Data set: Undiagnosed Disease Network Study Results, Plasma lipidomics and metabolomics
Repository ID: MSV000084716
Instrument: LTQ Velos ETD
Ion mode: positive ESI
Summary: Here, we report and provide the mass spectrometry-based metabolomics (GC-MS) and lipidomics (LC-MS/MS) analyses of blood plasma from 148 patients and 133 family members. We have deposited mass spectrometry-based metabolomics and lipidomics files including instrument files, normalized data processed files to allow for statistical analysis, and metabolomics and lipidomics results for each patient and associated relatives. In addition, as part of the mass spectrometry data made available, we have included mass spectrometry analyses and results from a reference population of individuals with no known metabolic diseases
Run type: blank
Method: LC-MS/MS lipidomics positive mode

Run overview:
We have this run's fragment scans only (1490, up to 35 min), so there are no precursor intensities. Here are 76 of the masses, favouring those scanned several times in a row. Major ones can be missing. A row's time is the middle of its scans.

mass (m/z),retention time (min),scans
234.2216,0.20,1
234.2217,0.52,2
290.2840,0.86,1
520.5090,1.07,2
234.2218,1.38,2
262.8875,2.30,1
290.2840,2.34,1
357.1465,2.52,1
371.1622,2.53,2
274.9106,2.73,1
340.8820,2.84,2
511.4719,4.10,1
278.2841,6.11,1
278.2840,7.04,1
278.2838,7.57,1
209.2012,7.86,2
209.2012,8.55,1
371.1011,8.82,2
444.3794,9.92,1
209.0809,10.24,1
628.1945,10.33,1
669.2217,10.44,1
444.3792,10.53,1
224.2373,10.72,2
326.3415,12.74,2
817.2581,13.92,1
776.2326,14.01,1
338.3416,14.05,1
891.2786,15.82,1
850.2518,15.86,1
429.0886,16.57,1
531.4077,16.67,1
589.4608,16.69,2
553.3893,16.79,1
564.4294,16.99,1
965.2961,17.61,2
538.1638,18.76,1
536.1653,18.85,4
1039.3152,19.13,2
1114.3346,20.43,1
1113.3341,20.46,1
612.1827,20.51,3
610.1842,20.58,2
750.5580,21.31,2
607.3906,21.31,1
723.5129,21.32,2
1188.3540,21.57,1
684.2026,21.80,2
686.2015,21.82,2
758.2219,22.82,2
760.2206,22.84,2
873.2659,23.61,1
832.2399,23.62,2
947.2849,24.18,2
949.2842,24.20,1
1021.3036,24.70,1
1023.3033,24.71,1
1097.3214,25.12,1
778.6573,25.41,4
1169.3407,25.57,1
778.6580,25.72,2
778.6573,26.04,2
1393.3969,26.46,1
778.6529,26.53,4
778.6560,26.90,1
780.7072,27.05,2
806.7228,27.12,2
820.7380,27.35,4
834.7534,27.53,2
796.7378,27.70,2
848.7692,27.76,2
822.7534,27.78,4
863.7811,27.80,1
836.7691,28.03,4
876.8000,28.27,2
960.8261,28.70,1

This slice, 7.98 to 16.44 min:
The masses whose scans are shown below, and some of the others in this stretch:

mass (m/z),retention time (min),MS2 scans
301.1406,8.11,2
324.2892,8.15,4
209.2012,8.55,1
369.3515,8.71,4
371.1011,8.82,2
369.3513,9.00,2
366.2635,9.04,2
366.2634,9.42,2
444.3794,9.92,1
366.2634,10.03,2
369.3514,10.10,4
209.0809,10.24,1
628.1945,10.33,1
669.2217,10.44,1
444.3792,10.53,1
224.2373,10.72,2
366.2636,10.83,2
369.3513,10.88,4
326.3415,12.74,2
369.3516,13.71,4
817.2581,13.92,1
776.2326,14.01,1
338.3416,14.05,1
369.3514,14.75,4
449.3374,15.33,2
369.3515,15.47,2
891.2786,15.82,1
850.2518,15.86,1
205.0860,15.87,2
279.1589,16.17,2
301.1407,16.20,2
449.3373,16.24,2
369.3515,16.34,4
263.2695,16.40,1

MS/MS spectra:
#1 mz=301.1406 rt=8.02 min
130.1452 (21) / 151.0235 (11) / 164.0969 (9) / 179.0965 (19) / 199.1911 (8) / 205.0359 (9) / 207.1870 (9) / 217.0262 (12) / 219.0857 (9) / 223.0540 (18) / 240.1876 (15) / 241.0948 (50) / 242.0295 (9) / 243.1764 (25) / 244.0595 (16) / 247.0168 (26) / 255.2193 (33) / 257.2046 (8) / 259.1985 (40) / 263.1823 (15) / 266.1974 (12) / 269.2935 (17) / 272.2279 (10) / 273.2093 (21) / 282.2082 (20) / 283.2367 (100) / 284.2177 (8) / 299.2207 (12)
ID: Ion formula C16H22NaO4+; adduct and structure open. This ion alone may not settle the call. Much of the strong signal is not assigned to this ion.

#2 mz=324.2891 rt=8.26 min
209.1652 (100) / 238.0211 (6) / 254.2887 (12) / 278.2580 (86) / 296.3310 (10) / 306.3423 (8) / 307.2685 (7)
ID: Ion formula C20H38NO2+; adduct and structure open. This scan alone may not settle the call. Much of the strong signal is not assigned to this ion.

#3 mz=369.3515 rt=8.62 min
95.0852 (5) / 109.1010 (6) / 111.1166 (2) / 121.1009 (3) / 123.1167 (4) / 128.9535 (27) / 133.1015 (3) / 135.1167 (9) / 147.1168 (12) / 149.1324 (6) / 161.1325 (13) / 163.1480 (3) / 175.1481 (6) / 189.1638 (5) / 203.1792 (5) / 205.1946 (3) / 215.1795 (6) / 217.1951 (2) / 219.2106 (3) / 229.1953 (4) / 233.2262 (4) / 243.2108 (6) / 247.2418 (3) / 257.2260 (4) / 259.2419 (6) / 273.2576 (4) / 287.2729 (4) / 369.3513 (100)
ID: Tentatively Cholesterol, CC(C)CCCC(C)C1CCC2C3CC=C4CC(O)CCC4(C)C3CCC12C (C27H46O, [M+H-H2O]+). Confidence 0.60. Likely class: Steroids and steroid derivatives.
Possible structures for C27H46O [M+H-H2O]+ (probability): Cholesterol, CC(C)CCCC(C)C1CCC2C3CC=C4CC(O)CCC4(C)C3CCC12C, p=0.60; not listed, p=0.40
Assigned peaks: 95.0852 C7H11+; 109.1010 C8H13+; 111.1166 C8H15+; 121.1009 C9H13+; 123.1167 C9H15+; 133.1015 C10H13+; 135.1167 C10H15+; 147.1168 C11H15+; 149.1324 C11H17+; 161.1325 C12H17+; 163.1480 C12H19+; 175.1481 C13H19+; 189.1638 C14H21+; 203.1792 C15H23+; 205.1946 C15H25+; 215.1795 C16H23+; 217.1951 C16H25+; 219.2106 C16H27+; 229.1953 C17H25+; 233.2262 C17H29+; 243.2108 C18H27+; 247.2418 C18H31+; 257.2260 C19H29+; 259.2419 C19H31+; 273.2576 C20H33+ (loss of C7H12); 287.2729 C21H35+ (loss of C6H10); 369.3513 C27H45+ precursor

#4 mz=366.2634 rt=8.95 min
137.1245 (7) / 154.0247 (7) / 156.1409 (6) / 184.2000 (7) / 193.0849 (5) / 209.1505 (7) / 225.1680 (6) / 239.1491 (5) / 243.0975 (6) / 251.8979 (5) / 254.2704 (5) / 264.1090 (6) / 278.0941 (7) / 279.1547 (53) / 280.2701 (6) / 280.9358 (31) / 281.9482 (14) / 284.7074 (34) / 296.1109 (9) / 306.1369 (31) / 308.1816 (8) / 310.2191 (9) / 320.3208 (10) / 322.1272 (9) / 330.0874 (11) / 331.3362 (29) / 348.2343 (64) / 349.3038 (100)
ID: Ion formula probably C21H36NO4+. Much of the strong signal is not assigned to this ion.

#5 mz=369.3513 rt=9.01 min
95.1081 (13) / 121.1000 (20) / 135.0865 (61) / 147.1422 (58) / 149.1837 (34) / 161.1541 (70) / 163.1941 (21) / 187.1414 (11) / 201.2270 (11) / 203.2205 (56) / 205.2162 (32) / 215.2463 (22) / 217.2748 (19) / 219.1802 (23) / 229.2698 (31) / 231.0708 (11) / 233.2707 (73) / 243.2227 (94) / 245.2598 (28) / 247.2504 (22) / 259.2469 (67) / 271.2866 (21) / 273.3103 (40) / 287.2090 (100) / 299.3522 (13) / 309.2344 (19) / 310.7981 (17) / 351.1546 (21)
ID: Ion formula C27H45+; adduct and structure open. This scan alone may not settle the call. Much of the strong signal is not assigned to this ion.

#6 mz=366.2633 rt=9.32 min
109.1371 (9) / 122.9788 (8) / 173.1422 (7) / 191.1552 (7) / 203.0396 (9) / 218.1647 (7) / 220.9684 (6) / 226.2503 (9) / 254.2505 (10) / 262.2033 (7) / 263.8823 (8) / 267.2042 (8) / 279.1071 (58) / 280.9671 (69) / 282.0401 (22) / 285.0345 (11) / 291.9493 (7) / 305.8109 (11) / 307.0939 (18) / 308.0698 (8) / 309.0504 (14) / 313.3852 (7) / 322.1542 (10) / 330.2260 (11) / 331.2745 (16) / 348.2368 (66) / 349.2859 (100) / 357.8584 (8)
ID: Ion formula probably C21H36NO4+. Much of the strong signal is not assigned to this ion.

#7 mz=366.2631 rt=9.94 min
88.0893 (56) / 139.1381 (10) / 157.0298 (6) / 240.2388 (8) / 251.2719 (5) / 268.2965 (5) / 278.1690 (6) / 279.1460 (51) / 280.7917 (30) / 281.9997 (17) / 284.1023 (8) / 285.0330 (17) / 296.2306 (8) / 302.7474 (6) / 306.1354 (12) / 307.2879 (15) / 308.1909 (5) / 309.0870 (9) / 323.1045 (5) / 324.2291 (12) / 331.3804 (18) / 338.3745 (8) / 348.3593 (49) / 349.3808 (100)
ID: Ion formula probably C21H36NO4+. This scan alone may not settle the call. Much of the strong signal is not assigned to this ion.

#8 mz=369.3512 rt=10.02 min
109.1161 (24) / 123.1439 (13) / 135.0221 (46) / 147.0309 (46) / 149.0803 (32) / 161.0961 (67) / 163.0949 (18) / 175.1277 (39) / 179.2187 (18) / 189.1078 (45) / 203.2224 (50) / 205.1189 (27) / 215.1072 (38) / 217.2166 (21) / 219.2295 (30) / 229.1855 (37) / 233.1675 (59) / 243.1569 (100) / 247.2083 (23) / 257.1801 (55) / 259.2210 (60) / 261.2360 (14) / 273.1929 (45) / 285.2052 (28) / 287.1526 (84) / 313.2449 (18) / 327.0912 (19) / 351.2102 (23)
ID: Ion formula C27H45+; adduct and structure open. This scan alone may not settle the call. Much of the strong signal is not assigned to this ion.

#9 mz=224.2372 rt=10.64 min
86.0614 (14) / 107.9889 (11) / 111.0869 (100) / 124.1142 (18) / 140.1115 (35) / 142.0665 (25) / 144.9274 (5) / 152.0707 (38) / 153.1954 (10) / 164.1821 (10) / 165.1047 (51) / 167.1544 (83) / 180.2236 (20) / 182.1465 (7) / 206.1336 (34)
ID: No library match. Formula: undetermined.

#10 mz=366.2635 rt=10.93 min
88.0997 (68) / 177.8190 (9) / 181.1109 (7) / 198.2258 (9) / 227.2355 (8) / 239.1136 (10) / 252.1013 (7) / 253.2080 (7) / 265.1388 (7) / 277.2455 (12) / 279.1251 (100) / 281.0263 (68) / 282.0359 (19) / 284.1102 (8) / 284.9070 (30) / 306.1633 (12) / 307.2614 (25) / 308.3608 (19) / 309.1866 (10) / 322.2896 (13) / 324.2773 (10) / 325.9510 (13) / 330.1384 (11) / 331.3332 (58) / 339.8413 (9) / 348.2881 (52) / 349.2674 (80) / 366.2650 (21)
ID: Ion formula probably C21H36NO4+. Much of the strong signal is not assigned to this ion.

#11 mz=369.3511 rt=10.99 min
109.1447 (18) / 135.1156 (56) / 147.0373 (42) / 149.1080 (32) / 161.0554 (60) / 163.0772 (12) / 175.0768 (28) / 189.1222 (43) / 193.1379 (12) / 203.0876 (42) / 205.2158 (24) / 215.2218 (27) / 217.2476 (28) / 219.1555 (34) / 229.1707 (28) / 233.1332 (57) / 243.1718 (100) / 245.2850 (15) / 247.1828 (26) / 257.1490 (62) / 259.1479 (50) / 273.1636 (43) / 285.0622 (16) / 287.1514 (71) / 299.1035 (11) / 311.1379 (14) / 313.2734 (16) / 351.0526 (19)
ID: Ion formula C27H45+; adduct and structure open. This scan alone may not settle the call. Much of the strong signal is not assigned to this ion.

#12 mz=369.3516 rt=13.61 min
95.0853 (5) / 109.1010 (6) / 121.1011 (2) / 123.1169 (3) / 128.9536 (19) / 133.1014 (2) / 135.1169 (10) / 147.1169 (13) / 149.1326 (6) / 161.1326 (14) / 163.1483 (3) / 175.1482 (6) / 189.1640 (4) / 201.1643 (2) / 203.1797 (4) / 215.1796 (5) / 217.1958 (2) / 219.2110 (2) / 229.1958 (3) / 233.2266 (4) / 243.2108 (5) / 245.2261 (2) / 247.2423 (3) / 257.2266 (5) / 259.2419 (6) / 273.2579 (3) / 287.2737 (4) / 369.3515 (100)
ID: Tentatively Cholesterol, CC(C)CCCC(C)C1CCC2C3CC=C4CC(O)CCC4(C)C3CCC12C (C27H46O, [M+H-H2O]+). Confidence 0.61. Likely class: Steroids and steroid derivatives.
Possible structures for C27H46O [M+H-H2O]+ (probability): Cholesterol, CC(C)CCCC(C)C1CCC2C3CC=C4CC(O)CCC4(C)C3CCC12C, p=0.61; not listed, p=0.39
Assigned peaks: 95.0853 C7H11+; 109.1010 C8H13+; 121.1011 C9H13+; 123.1169 C9H15+; 133.1014 C10H13+; 135.1169 C10H15+; 147.1169 C11H15+; 149.1326 C11H17+; 161.1326 C12H17+; 163.1483 C12H19+; 175.1482 C13H19+; 189.1640 C14H21+; 201.1643 C15H21+; 203.1797 C15H23+; 215.1796 C16H23+; 217.1958 C16H25+; 219.2110 C16H27+; 229.1958 C17H25+; 233.2266 C17H29+; 243.2108 C18H27+; 245.2261 C18H29+; 247.2423 C18H31+; 257.2266 C19H29+; 259.2419 C19H31+; 273.2579 C20H33+ (loss of C7H12); 287.2737 C21H35+ (loss of C6H10); 369.3515 C27H45+ precursor

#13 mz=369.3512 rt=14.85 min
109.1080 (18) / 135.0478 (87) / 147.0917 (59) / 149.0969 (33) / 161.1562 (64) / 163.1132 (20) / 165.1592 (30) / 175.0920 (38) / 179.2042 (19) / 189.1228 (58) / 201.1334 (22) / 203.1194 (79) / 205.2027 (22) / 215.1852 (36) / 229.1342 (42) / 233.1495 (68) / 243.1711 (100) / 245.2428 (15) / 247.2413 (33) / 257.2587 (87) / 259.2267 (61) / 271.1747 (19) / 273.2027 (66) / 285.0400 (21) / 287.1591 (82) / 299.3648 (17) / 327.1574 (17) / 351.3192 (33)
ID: Ion formula C27H45+; adduct and structure open. This scan alone may not settle the call. Much of the strong signal is not assigned to this ion.

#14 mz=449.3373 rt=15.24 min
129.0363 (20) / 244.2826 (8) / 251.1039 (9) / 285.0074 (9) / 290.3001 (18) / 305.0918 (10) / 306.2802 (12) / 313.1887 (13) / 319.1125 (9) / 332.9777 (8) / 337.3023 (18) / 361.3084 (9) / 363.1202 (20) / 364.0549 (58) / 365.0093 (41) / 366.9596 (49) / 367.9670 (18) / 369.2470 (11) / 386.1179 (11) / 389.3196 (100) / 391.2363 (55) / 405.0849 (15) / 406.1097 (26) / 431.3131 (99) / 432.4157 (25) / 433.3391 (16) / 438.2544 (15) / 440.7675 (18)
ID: Ion formula probably C26H45N2O4+. This scan alone may not settle the call. Much of the strong signal is not assigned to this ion.

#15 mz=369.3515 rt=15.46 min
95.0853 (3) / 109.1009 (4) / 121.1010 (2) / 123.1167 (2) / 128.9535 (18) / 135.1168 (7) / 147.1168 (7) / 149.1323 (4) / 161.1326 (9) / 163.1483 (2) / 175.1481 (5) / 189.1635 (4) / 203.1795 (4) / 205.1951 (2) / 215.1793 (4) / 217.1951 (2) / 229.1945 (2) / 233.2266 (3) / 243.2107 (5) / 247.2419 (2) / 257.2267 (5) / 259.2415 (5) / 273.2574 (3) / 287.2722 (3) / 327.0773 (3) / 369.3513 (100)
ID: Tentatively Cholesterol, CC(C)CCCC(C)C1CCC2C3CC=C4CC(O)CCC4(C)C3CCC12C (C27H46O, [M+H-H2O]+). Confidence 0.58.
Possible structures for C27H46O [M+H-H2O]+ (probability): Cholesterol, CC(C)CCCC(C)C1CCC2C3CC=C4CC(O)CCC4(C)C3CCC12C, p=0.58; not listed, p=0.42
Assigned peaks: 95.0853 C7H11+; 109.1009 C8H13+; 121.1010 C9H13+; 123.1167 C9H15+; 135.1168 C10H15+; 147.1168 C11H15+; 149.1323 C11H17+; 161.1326 C12H17+; 163.1483 C12H19+; 175.1481 C13H19+; 189.1635 C14H21+; 203.1795 C15H23+; 205.1951 C15H25+; 215.1793 C16H23+; 217.1951 C16H25+; 229.1945 C17H25+; 233.2266 C17H29+; 243.2107 C18H27+; 247.2419 C18H31+; 257.2267 C19H29+; 259.2415 C19H31+; 273.2574 C20H33+ (loss of C7H12); 369.3513 C27H45+ precursor

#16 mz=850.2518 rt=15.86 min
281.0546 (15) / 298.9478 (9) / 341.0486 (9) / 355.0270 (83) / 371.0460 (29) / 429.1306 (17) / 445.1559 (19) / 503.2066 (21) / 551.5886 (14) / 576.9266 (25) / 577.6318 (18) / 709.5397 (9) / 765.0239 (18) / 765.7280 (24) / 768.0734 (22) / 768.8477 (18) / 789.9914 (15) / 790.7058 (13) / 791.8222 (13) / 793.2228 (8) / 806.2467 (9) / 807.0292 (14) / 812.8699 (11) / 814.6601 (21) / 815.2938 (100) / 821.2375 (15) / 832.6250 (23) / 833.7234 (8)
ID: Likely siloxane background ion. This scan alone may not settle the call. Confidence 0.93.

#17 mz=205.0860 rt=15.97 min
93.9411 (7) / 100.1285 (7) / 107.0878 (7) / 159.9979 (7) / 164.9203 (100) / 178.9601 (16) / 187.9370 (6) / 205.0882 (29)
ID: Likely inorganic or metal-containing ion. This scan alone may not settle the call. Confidence 0.76.

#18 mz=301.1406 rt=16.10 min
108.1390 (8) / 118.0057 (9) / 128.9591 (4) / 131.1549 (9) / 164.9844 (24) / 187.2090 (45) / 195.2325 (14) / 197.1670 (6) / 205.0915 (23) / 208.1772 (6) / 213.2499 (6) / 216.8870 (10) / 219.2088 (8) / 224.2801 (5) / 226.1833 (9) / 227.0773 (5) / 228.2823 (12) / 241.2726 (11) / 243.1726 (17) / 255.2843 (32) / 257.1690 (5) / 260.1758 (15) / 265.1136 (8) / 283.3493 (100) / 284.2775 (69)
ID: Ion formula probably C16H22NaO4+. Much of the strong signal is not assigned to this ion.

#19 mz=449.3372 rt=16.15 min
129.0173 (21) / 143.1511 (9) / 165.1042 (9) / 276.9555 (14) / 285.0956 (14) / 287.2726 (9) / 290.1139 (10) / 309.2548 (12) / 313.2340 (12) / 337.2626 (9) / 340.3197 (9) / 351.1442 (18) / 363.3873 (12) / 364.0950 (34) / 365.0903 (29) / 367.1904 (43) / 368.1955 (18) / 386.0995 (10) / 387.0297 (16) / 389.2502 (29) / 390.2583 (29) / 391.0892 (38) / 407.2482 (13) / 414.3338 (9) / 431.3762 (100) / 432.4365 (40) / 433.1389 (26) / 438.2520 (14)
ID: Ion formula probably C26H45N2O4+. This scan alone may not settle the call. Much of the strong signal is not assigned to this ion.

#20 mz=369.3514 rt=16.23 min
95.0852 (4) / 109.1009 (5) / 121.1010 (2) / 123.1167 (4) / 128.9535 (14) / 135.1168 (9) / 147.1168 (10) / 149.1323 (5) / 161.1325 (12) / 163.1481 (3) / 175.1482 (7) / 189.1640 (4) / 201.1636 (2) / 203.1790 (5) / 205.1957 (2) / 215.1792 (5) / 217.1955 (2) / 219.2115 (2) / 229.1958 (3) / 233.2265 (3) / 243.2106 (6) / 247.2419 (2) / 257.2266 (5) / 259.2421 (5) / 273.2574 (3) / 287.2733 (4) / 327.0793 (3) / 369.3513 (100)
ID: Tentatively Cholesterol, CC(C)CCCC(C)C1CCC2C3CC=C4CC(O)CCC4(C)C3CCC12C (C27H46O, [M+H-H2O]+). Confidence 0.61. Likely class: Steroids and steroid derivatives.
Possible structures for C27H46O [M+H-H2O]+ (probability): Cholesterol, CC(C)CCCC(C)C1CCC2C3CC=C4CC(O)CCC4(C)C3CCC12C, p=0.61; not listed, p=0.39
Assigned peaks: 95.0852 C7H11+; 109.1009 C8H13+; 121.1010 C9H13+; 123.1167 C9H15+; 135.1168 C10H15+; 147.1168 C11H15+; 149.1323 C11H17+; 161.1325 C12H17+; 163.1481 C12H19+; 175.1482 C13H19+; 189.1640 C14H21+; 201.1636 C15H21+; 203.1790 C15H23+; 205.1957 C15H25+; 215.1792 C16H23+; 217.1955 C16H25+; 219.2115 C16H27+; 229.1958 C17H25+; 233.2265 C17H29+; 243.2106 C18H27+; 247.2419 C18H31+; 257.2266 C19H29+; 259.2421 C19H31+; 273.2574 C20H33+ (loss of C7H12); 287.2733 C21H35+ (loss of C6H10); 369.3513 C27H45+ precursor

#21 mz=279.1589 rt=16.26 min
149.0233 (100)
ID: Likely formula C16H22O4 ([M+H]+, ion C16H23O4+). Confidence 0.98. Likely class: Benzene and substituted derivatives.
Assigned peaks: 149.0233 C8H5O3+

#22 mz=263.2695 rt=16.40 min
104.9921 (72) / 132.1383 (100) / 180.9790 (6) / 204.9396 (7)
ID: Ion formula probably C14H35N2O2+. This scan alone may not settle the call. Confidence 0.71.
Assigned peaks: 132.1383 C7H18NO+

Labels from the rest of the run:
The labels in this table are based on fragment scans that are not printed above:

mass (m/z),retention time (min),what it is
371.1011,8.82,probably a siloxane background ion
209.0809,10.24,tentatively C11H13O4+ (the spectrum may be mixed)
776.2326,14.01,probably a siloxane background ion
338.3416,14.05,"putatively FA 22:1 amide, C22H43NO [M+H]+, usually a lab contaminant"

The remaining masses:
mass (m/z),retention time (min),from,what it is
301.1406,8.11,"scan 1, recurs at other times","probably C16H22NaO4+ (the spectrum may be mixed) (perhaps background, or a peak's tail)"
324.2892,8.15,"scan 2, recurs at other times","probably C20H38NO2+ (the spectrum may be mixed) (perhaps background, or a peak's tail)"
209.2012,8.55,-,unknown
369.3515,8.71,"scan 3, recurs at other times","tentatively Cholesterol, C27H46O [M+H-H2O]+ (perhaps background, or a peak's tail)"
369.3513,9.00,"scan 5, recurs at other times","probably C27H45+ (the spectrum may be mixed) (perhaps background, or a peak's tail)"
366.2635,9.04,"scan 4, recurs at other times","tentatively C21H36NO4+ (the spectrum may be mixed) (perhaps background, or a peak's tail)"
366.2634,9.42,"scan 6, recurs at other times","tentatively C21H36NO4+ (the spectrum may be mixed) (perhaps background, or a peak's tail)"
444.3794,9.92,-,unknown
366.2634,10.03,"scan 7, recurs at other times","tentatively C21H36NO4+ (the spectrum may be mixed) (perhaps background, or a peak's tail)"
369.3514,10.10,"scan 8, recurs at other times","probably C27H45+ (the spectrum may be mixed) (perhaps background, or a peak's tail)"
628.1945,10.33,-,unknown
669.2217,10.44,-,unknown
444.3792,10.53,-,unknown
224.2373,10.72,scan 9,unknown
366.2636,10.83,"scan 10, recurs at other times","tentatively C21H36NO4+ (the spectrum may be mixed) (perhaps background, or a peak's tail)"
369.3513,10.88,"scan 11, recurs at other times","probably C27H45+ (the spectrum may be mixed) (perhaps background, or a peak's tail)"
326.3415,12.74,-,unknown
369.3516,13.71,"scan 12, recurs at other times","tentatively Cholesterol, C27H46O [M+H-H2O]+ (perhaps background, or a peak's tail)"
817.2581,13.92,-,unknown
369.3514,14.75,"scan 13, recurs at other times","probably C27H45+ (the spectrum may be mixed) (perhaps background, or a peak's tail)"
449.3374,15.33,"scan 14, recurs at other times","tentatively C26H45N2O4+ (the spectrum may be mixed) (perhaps background, or a peak's tail)"
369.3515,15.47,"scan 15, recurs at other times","tentatively Cholesterol, C27H46O [M+H-H2O]+ (perhaps background, or a peak's tail)"
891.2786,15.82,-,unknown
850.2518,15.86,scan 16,probably a siloxane background ion
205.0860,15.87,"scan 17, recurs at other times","probably an inorganic or metal-containing ion (perhaps background, or a peak's tail)"
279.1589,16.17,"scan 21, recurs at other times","probably C16H22O4 [M+H]+ (perhaps background, or a peak's tail)"
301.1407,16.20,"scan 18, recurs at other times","tentatively C16H22NaO4+ (the spectrum may be mixed) (perhaps background, or a peak's tail)"
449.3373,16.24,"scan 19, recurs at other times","tentatively C26H45N2O4+ (the spectrum may be mixed) (perhaps background, or a peak's tail)"
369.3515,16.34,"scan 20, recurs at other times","tentatively Cholesterol, C27H46O [M+H-H2O]+ (perhaps background, or a peak's tail)"
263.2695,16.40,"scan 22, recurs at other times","tentatively C14H35N2O2+ (perhaps background, or a peak's tail)"